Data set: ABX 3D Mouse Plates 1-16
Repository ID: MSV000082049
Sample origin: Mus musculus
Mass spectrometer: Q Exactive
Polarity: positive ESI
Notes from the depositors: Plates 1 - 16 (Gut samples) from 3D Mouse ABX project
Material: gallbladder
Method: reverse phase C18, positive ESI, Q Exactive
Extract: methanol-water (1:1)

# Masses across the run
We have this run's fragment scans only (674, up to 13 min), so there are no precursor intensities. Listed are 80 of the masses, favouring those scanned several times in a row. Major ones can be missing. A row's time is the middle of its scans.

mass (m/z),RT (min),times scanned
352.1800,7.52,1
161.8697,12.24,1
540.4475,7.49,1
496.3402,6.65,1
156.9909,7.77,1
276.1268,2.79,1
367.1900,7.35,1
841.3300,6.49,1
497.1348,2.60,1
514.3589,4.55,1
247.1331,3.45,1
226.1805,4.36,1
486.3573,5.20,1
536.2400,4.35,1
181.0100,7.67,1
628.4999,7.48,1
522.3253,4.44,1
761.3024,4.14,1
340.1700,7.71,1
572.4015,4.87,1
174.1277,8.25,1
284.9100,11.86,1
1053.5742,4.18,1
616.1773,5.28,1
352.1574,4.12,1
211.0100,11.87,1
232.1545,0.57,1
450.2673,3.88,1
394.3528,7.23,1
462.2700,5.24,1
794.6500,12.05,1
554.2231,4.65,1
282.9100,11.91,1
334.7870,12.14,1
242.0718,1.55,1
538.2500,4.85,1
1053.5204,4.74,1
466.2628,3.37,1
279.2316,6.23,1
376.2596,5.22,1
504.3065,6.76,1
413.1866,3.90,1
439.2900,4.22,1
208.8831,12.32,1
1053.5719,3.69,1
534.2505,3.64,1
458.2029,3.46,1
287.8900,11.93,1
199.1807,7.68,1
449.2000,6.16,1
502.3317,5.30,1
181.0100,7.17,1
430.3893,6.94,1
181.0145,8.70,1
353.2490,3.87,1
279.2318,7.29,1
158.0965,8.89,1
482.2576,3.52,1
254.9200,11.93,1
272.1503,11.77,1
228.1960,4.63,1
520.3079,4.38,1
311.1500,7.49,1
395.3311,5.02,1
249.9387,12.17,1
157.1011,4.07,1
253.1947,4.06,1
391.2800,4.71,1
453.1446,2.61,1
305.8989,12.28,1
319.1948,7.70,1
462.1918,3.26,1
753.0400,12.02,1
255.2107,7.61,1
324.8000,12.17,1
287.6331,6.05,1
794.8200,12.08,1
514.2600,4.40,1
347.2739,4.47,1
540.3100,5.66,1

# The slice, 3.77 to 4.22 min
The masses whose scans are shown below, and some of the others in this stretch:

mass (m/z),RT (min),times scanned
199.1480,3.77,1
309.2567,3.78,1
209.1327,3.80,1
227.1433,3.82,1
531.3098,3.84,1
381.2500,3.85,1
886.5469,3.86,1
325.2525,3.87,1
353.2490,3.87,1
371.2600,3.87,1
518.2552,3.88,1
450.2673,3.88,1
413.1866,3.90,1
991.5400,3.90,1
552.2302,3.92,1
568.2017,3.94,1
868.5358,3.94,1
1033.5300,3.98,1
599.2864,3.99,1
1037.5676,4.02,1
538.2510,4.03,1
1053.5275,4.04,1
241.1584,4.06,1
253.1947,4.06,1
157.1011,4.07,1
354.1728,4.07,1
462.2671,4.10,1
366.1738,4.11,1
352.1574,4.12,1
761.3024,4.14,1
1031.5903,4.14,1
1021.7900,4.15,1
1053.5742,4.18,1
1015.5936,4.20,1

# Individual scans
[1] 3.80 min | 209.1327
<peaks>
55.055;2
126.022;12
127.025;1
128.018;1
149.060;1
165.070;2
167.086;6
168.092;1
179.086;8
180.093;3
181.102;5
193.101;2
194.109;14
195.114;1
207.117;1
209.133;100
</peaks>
Composition C16H17+; not identified further.
Peak assignments: 55.055 C4H7+ | 165.070 C13H9+ (loss of C3H8) | 167.086 C13H11+ (loss of C3H6) | 179.086 C14H11+ (loss of C2H6) | 180.093 C14H12+• | 181.102 C14H13+ (loss of C2H4) | 193.101 C15H13+ (loss of CH4) | 194.109 C15H14+• | 209.133 C16H17+ precursor

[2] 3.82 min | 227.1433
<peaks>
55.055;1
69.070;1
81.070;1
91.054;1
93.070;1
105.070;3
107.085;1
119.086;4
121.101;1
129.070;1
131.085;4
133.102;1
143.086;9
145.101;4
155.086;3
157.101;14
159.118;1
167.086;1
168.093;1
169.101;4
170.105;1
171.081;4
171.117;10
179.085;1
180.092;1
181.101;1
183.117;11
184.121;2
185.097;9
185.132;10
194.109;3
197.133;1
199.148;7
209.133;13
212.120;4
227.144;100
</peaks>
Composition C16H19O+; not identified further.
Peak assignments: 55.055 C4H7+ | 69.070 C5H9+ | 81.070 C6H9+ | 91.054 C7H7+ | 93.070 C7H9+ | 105.070 C8H9+ | 107.085 C8H11+ | 119.086 C9H11+ | 121.101 C9H13+ | 129.070 C10H9+ (loss of C6H10O) | 131.085 C10H11+ (loss of C6H8O) | 133.102 C10H13+ (loss of C6H6O) | 143.086 C11H11+ (loss of C5H8O) | 145.101 C11H13+ (loss of C5H6O) | 155.086 C12H11+ (loss of C4H8O) | 157.101 C12H13+ (loss of C4H6O) | 159.118 C12H15+ (loss of C4H4O) | 167.086 C13H11+ (loss of C3H8O) | 169.101 C13H13+ (loss of C3H6O) | 171.081 C12H11O+ (loss of C4H8) | 171.117 C13H15+ (loss of C3H4O) | 179.085 C14H11+ | 181.101 C14H13+ (loss of C2H6O) | 183.117 C14H15+ (loss of C2H4O) | 185.097 C13H13O+ (loss of C3H6) | 185.132 C14H17+ (loss of C2H2O) | 194.109 C15H14+• | 197.133 C15H17+ (loss of CH2O) | 199.148 C15H19+ (loss of CO) | 209.133 C16H17+ (loss of H2O) | 212.120 C15H16O+• | 227.144 C16H19O+ precursor

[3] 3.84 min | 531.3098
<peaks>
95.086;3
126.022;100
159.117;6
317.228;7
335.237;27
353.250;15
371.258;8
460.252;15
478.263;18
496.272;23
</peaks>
Ion formula probably C26H47N2O7S+.
Possible structures for C26H43NO7S [M+NH4]+ (probability): CC(CCC(=O)NCCS(=O)(=O)O)C1CCC2C3C(=O)C(O)C4CC(O)CCC4(C)C3CCC12C (in silico): 0.14 | something else: 0.86
Peak assignments: 126.022 C2H8NO3S+ | 159.117 C12H15+ | 317.228 C24H29+ | 371.258 C24H35O3+ | 460.252 C26H38NO4S+ | 478.263 C26H40NO5S+ (loss of 2 H2O + NH3) | 496.272 C26H42NO6S+ (loss of H2O + NH3)

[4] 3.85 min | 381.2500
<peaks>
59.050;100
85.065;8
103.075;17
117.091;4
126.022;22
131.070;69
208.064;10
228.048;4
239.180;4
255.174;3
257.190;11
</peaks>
C18H37O8+; most likely C18H36O8 as [M+H]+. No structure assigned. Likely class: Organooxygen compounds.
Possible structures for C18H36O8 [M+H]+ (probability): CC(O)COC(C)COC(C)COC(C)COC(C)COC(C)C(=O)O (in silico): 0.18 | CC(O)COC(C)COC(C)COC(C)C(=O)OC(C)COC(C)CO: 0.05 | CC(O)COC(C)COC(C)COC(C)COC(C)COCCC(=O)O: 0.03 | something else: 0.74
Peak assignments: 59.050 C3H7O+ | 85.065 C5H9O+ | 103.075 C5H11O2+ | 131.070 C6H11O3+

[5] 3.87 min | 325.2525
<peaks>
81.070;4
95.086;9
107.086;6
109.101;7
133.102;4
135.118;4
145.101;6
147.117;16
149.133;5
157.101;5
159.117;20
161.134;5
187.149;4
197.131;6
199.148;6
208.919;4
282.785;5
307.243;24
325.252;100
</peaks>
Composition C23H33O+; not identified further.
Peak assignments: 81.070 C6H9+ | 95.086 C7H11+ | 107.086 C8H11+ | 109.101 C8H13+ | 133.102 C10H13+ | 135.118 C10H15+ | 145.101 C11H13+ | 147.117 C11H15+ | 149.133 C11H17+ | 157.101 C12H13+ | 159.117 C12H15+ | 187.149 C14H19+ | 199.148 C15H19+ | 307.243 C23H31+ (loss of H2O) | 325.252 C23H33O+ precursor

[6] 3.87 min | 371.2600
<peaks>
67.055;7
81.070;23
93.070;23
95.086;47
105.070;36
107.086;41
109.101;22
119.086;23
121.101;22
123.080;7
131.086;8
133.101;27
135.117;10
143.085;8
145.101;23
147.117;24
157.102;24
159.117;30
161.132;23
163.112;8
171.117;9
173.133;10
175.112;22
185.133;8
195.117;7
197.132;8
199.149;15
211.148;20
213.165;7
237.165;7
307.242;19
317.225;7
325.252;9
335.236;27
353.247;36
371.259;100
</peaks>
Ion formula probably C24H35O3+.
Peak assignments: 67.055 C5H7+ | 81.070 C6H9+ | 93.070 C7H9+ | 95.086 C7H11+ | 105.070 C8H9+ | 107.086 C8H11+ | 109.101 C8H13+ | 119.086 C9H11+ | 121.101 C9H13+ | 123.080 C8H11O+ | 131.086 C10H11+ | 133.101 C10H13+ | 135.117 C10H15+ | 143.085 C11H11+ | 145.101 C11H13+ | 147.117 C11H15+ | 157.102 C12H13+ | 159.117 C12H15+ | 161.132 C12H17+ | 163.112 C11H15O+ | 171.117 C13H15+ | 173.133 C13H17+ | 175.112 C12H15O+ | 185.133 C14H17+ | 195.117 C15H15+ | 197.132 C15H17+ | 211.148 C16H19+ | 213.165 C16H21+ | 237.165 C18H21+ | 307.242 C23H31+ (loss of CH2O2 + H2O) | 325.252 C23H33O+ (loss of CH2O2) | 353.247 C24H33O2+ (loss of H2O) | 371.259 C24H35O3+ precursor

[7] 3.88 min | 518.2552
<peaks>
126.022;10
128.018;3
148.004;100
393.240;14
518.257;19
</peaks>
C26H41NNaO6S+; most likely C26H41NO6S as [M+Na]+. No structure assigned. Likely class: Steroids and steroid derivatives.
Peak assignments: 126.022 C2H8NO3S+ | 393.240 C24H34NaO3+ | 518.257 C26H41NNaO6S+ precursor

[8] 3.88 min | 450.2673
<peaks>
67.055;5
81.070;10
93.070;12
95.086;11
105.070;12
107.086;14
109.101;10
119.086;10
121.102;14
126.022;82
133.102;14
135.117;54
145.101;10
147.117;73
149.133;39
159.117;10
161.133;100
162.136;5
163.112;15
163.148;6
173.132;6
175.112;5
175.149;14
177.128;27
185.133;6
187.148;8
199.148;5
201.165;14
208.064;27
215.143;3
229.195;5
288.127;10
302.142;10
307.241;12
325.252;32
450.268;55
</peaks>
Composition C25H40NO4S+; not identified further. Likely class: Steroids and steroid derivatives.
Peak assignments: 67.055 C5H7+ | 81.070 C6H9+ | 93.070 C7H9+ | 95.086 C7H11+ | 105.070 C8H9+ | 107.086 C8H11+ | 109.101 C8H13+ | 119.086 C9H11+ | 121.102 C9H13+ | 126.022 C2H8NO3S+ | 133.102 C10H13+ | 135.117 C10H15+ | 145.101 C11H13+ | 147.117 C11H15+ | 149.133 C11H17+ | 159.117 C12H15+ | 161.133 C12H17+ | 163.112 C11H15O+ | 163.148 C12H19+ | 173.132 C13H17+ | 175.112 C12H15O+ | 175.149 C13H19+ | 177.128 C12H17O+ | 185.133 C14H17+ | 187.148 C14H19+ | 199.148 C15H19+ | 201.165 C15H21+ | 208.064 C7H14NO4S+ | 229.195 C17H25+ | 288.127 C13H22NO4S+ | 302.142 C14H24NO4S+ | 307.241 C23H31+ | 325.252 C23H33O+ | 450.268 C25H40NO4S+ precursor

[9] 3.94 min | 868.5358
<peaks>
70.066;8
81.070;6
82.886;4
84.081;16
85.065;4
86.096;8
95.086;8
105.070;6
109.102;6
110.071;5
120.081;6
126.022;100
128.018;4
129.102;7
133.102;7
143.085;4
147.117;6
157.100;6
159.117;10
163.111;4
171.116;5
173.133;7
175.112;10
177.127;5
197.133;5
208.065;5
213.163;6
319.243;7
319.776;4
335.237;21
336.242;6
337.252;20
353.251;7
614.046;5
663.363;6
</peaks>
By mass alone: 173.133 C13H17+, 159.117 C12H15+, 147.117 C11H15+, 133.102 C10H13+, 120.081 C8H10N+, 109.102 C8H13+, 105.070 C8H9+, 95.086 C7H11+, 86.096 C5H12N+, 84.081 C5H10N+, 81.070 C6H9+, 70.066 C4H8N+.

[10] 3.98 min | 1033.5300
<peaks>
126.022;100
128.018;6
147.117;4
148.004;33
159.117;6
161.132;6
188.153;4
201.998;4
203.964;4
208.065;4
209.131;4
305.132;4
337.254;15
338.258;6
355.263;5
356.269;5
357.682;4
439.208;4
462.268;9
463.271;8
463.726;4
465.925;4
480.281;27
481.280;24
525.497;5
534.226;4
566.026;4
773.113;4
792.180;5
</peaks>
By mass alone: 161.132 C12H17+, 159.117 C12H15+.

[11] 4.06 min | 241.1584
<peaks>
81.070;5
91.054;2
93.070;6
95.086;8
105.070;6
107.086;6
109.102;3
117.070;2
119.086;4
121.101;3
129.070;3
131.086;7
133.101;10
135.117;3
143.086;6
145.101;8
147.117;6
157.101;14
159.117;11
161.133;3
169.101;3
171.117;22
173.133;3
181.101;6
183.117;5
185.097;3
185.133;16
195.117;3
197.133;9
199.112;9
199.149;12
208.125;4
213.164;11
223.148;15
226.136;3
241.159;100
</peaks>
Composition C17H21O+; not identified further.
Peak assignments: 81.070 C6H9+ | 91.054 C7H7+ | 93.070 C7H9+ | 95.086 C7H11+ | 105.070 C8H9+ | 107.086 C8H11+ | 109.102 C8H13+ | 117.070 C9H9+ | 119.086 C9H11+ | 121.101 C9H13+ | 129.070 C10H9+ | 131.086 C10H11+ | 133.101 C10H13+ | 135.117 C10H15+ | 143.086 C11H11+ (loss of C6H10O) | 145.101 C11H13+ (loss of C6H8O) | 147.117 C11H15+ (loss of C6H6O) | 157.101 C12H13+ (loss of C5H8O) | 159.117 C12H15+ (loss of C5H6O) | 161.133 C12H17+ (loss of C5H4O) | 169.101 C13H13+ (loss of C4H8O) | 171.117 C13H15+ (loss of C4H6O) | 173.133 C13H17+ (loss of C4H4O) | 181.101 C14H13+ (loss of C3H8O) | 183.117 C14H15+ (loss of C3H6O) | 185.097 C13H13O+ (loss of C4H8) | 185.133 C14H17+ (loss of C3H4O) | 195.117 C15H15+ (loss of C2H6O) | 197.133 C15H17+ (loss of C2H4O) | 199.112 C14H15O+ (loss of C3H6) | 199.149 C15H19+ (loss of C2H2O) | 208.125 C16H16+• | 213.164 C16H21+ (loss of CO) | 223.148 C17H19+ (loss of H2O) | 226.136 C16H18O+• | 241.159 C17H21O+ precursor

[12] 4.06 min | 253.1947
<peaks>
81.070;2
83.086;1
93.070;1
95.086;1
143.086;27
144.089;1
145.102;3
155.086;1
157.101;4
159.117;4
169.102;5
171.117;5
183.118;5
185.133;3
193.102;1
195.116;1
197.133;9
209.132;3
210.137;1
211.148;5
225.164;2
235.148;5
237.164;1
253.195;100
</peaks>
Composition C19H25+; not identified further.
Possible structures (probability): Dehydroepiandrosterone, CC12CCC3C(CC=C4CC(O)CCC43C)C1CCC2=O as [M+H-2H2O]+: 0.43 | Cc1ccc2c(c1)C(O)CC1C2CCC2(C)CCCC12 as [M+H-H2O]+: 0.03 | something else: 0.54
Peak assignments: 81.070 C6H9+ | 95.086 C7H11+ | 143.086 C11H11+ | 145.102 C11H13+ | 157.101 C12H13+ (loss of C7H12) | 159.117 C12H15+ (loss of C7H10) | 169.102 C13H13+ (loss of C6H12) | 171.117 C13H15+ (loss of C6H10) | 183.118 C14H15+ (loss of C5H10) | 185.133 C14H17+ (loss of C5H8) | 197.133 C15H17+ (loss of C4H8) | 209.132 C16H17+ (loss of C3H8) | 211.148 C16H19+ (loss of C3H6) | 225.164 C17H21+ (loss of C2H4) | 253.195 C19H25+ precursor

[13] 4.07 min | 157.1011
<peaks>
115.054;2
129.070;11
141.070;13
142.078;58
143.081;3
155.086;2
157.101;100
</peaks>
Composition C12H13+; not identified further.
Peak assignments: 129.070 C10H9+ (loss of C2H4) | 141.070 C11H9+ (loss of CH4) | 142.078 C11H10+• | 157.101 C12H13+ precursor

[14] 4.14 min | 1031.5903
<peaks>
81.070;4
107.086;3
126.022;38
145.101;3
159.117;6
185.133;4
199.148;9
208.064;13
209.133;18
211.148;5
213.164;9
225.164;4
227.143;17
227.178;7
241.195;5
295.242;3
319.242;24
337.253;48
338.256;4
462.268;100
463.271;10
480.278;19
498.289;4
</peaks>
Composition C52H91N2O14S2+; not identified further. Likely class: Steroids and steroid derivatives.
Peak assignments: 126.022 C2H8NO3S+ | 159.117 C12H15+ | 199.148 C15H19+ | 208.064 C7H14NO4S+ | 211.148 C16H19+ | 213.164 C16H21+ | 227.143 C16H19O+ | 241.195 C18H25+ | 462.268 C26H40NO4S+ | 498.289 C26H44NO6S+

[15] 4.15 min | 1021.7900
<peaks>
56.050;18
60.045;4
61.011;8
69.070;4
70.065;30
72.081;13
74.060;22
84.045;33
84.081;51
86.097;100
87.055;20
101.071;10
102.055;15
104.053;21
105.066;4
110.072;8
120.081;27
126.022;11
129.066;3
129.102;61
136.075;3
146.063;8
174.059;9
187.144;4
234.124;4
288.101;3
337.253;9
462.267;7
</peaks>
By mass alone: 129.102 C6H13N2O+, 120.081 C8H10N+, 110.072 C5H8N3+, 102.055 C4H8NO2+, 101.071 C4H9N2O+, 87.055 C3H7N2O+, 86.097 C5H12N+, 84.081 C5H10N+, 84.045 C4H6NO+, 74.060 C3H8NO+, 72.081 C4H10N+, 70.065 C4H8N+, 56.050 C3H6N+.

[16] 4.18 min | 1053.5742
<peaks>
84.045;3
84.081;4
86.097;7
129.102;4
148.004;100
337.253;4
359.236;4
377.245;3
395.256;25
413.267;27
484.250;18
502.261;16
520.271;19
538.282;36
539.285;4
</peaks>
Composition C52H90N2NaO14S2+; not identified further. Likely class: Steroids and steroid derivatives.
Possible structures for C26H45NO7S [2M+Na]+ (probability): taurohyocholic acid, CC(CCC(=O)NCCS(=O)(=O)O)C1CCC2C3C(O)C(O)C4CC(O)CCC4(C)C3CCC12C: 0.13 | Taurocholic acid, CC(CCC(=O)NCCS(=O)(=O)O)C1CCC2C3C(O)CC4CC(O)CCC4(C)C3CC(O)C12C: 0.07 | something else: 0.80
Peak assignments: 86.097 C5H12N+ | 129.102 C6H13N2O+

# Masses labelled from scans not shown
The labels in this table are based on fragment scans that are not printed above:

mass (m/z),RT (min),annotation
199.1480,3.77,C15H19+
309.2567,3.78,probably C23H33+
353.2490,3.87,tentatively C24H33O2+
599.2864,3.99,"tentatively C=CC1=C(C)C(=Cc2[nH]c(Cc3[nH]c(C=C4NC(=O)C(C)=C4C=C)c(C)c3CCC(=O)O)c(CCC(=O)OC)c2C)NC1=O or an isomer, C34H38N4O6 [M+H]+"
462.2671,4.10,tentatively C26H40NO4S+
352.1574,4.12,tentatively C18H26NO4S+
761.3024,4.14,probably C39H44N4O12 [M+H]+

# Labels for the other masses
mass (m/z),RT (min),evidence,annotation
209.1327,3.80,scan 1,C16H17+
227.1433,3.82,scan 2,C16H19O+
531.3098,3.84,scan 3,tentatively C26H47N2O7S+
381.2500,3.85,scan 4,probably C18H36O8 [M+H]+
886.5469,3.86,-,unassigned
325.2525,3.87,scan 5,C23H33O+
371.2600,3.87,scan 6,tentatively C24H35O3+
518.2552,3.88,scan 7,probably C26H41NO6S [M+Na]+
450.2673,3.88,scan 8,C25H40NO4S+
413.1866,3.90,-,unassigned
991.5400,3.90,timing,probably [2M+H]+ of the molecule that gives 518.2552 (C26H41NO6S)
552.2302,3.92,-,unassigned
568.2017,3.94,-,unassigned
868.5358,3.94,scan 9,unassigned
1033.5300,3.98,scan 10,unassigned
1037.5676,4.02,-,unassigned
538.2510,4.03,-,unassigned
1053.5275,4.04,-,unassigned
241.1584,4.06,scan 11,C17H21O+
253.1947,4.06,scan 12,C19H25+
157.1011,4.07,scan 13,C12H13+
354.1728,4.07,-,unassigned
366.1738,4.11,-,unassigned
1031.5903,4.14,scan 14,C52H91N2O14S2+
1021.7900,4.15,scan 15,unassigned
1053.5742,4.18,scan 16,C52H90N2NaO14S2+
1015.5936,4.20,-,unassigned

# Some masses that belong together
- At 3.88 min, 2 masses probably come from one molecule, C26H41NO6S: 518.2552 [M+Na]+ and 991.5400 [2M+H]+.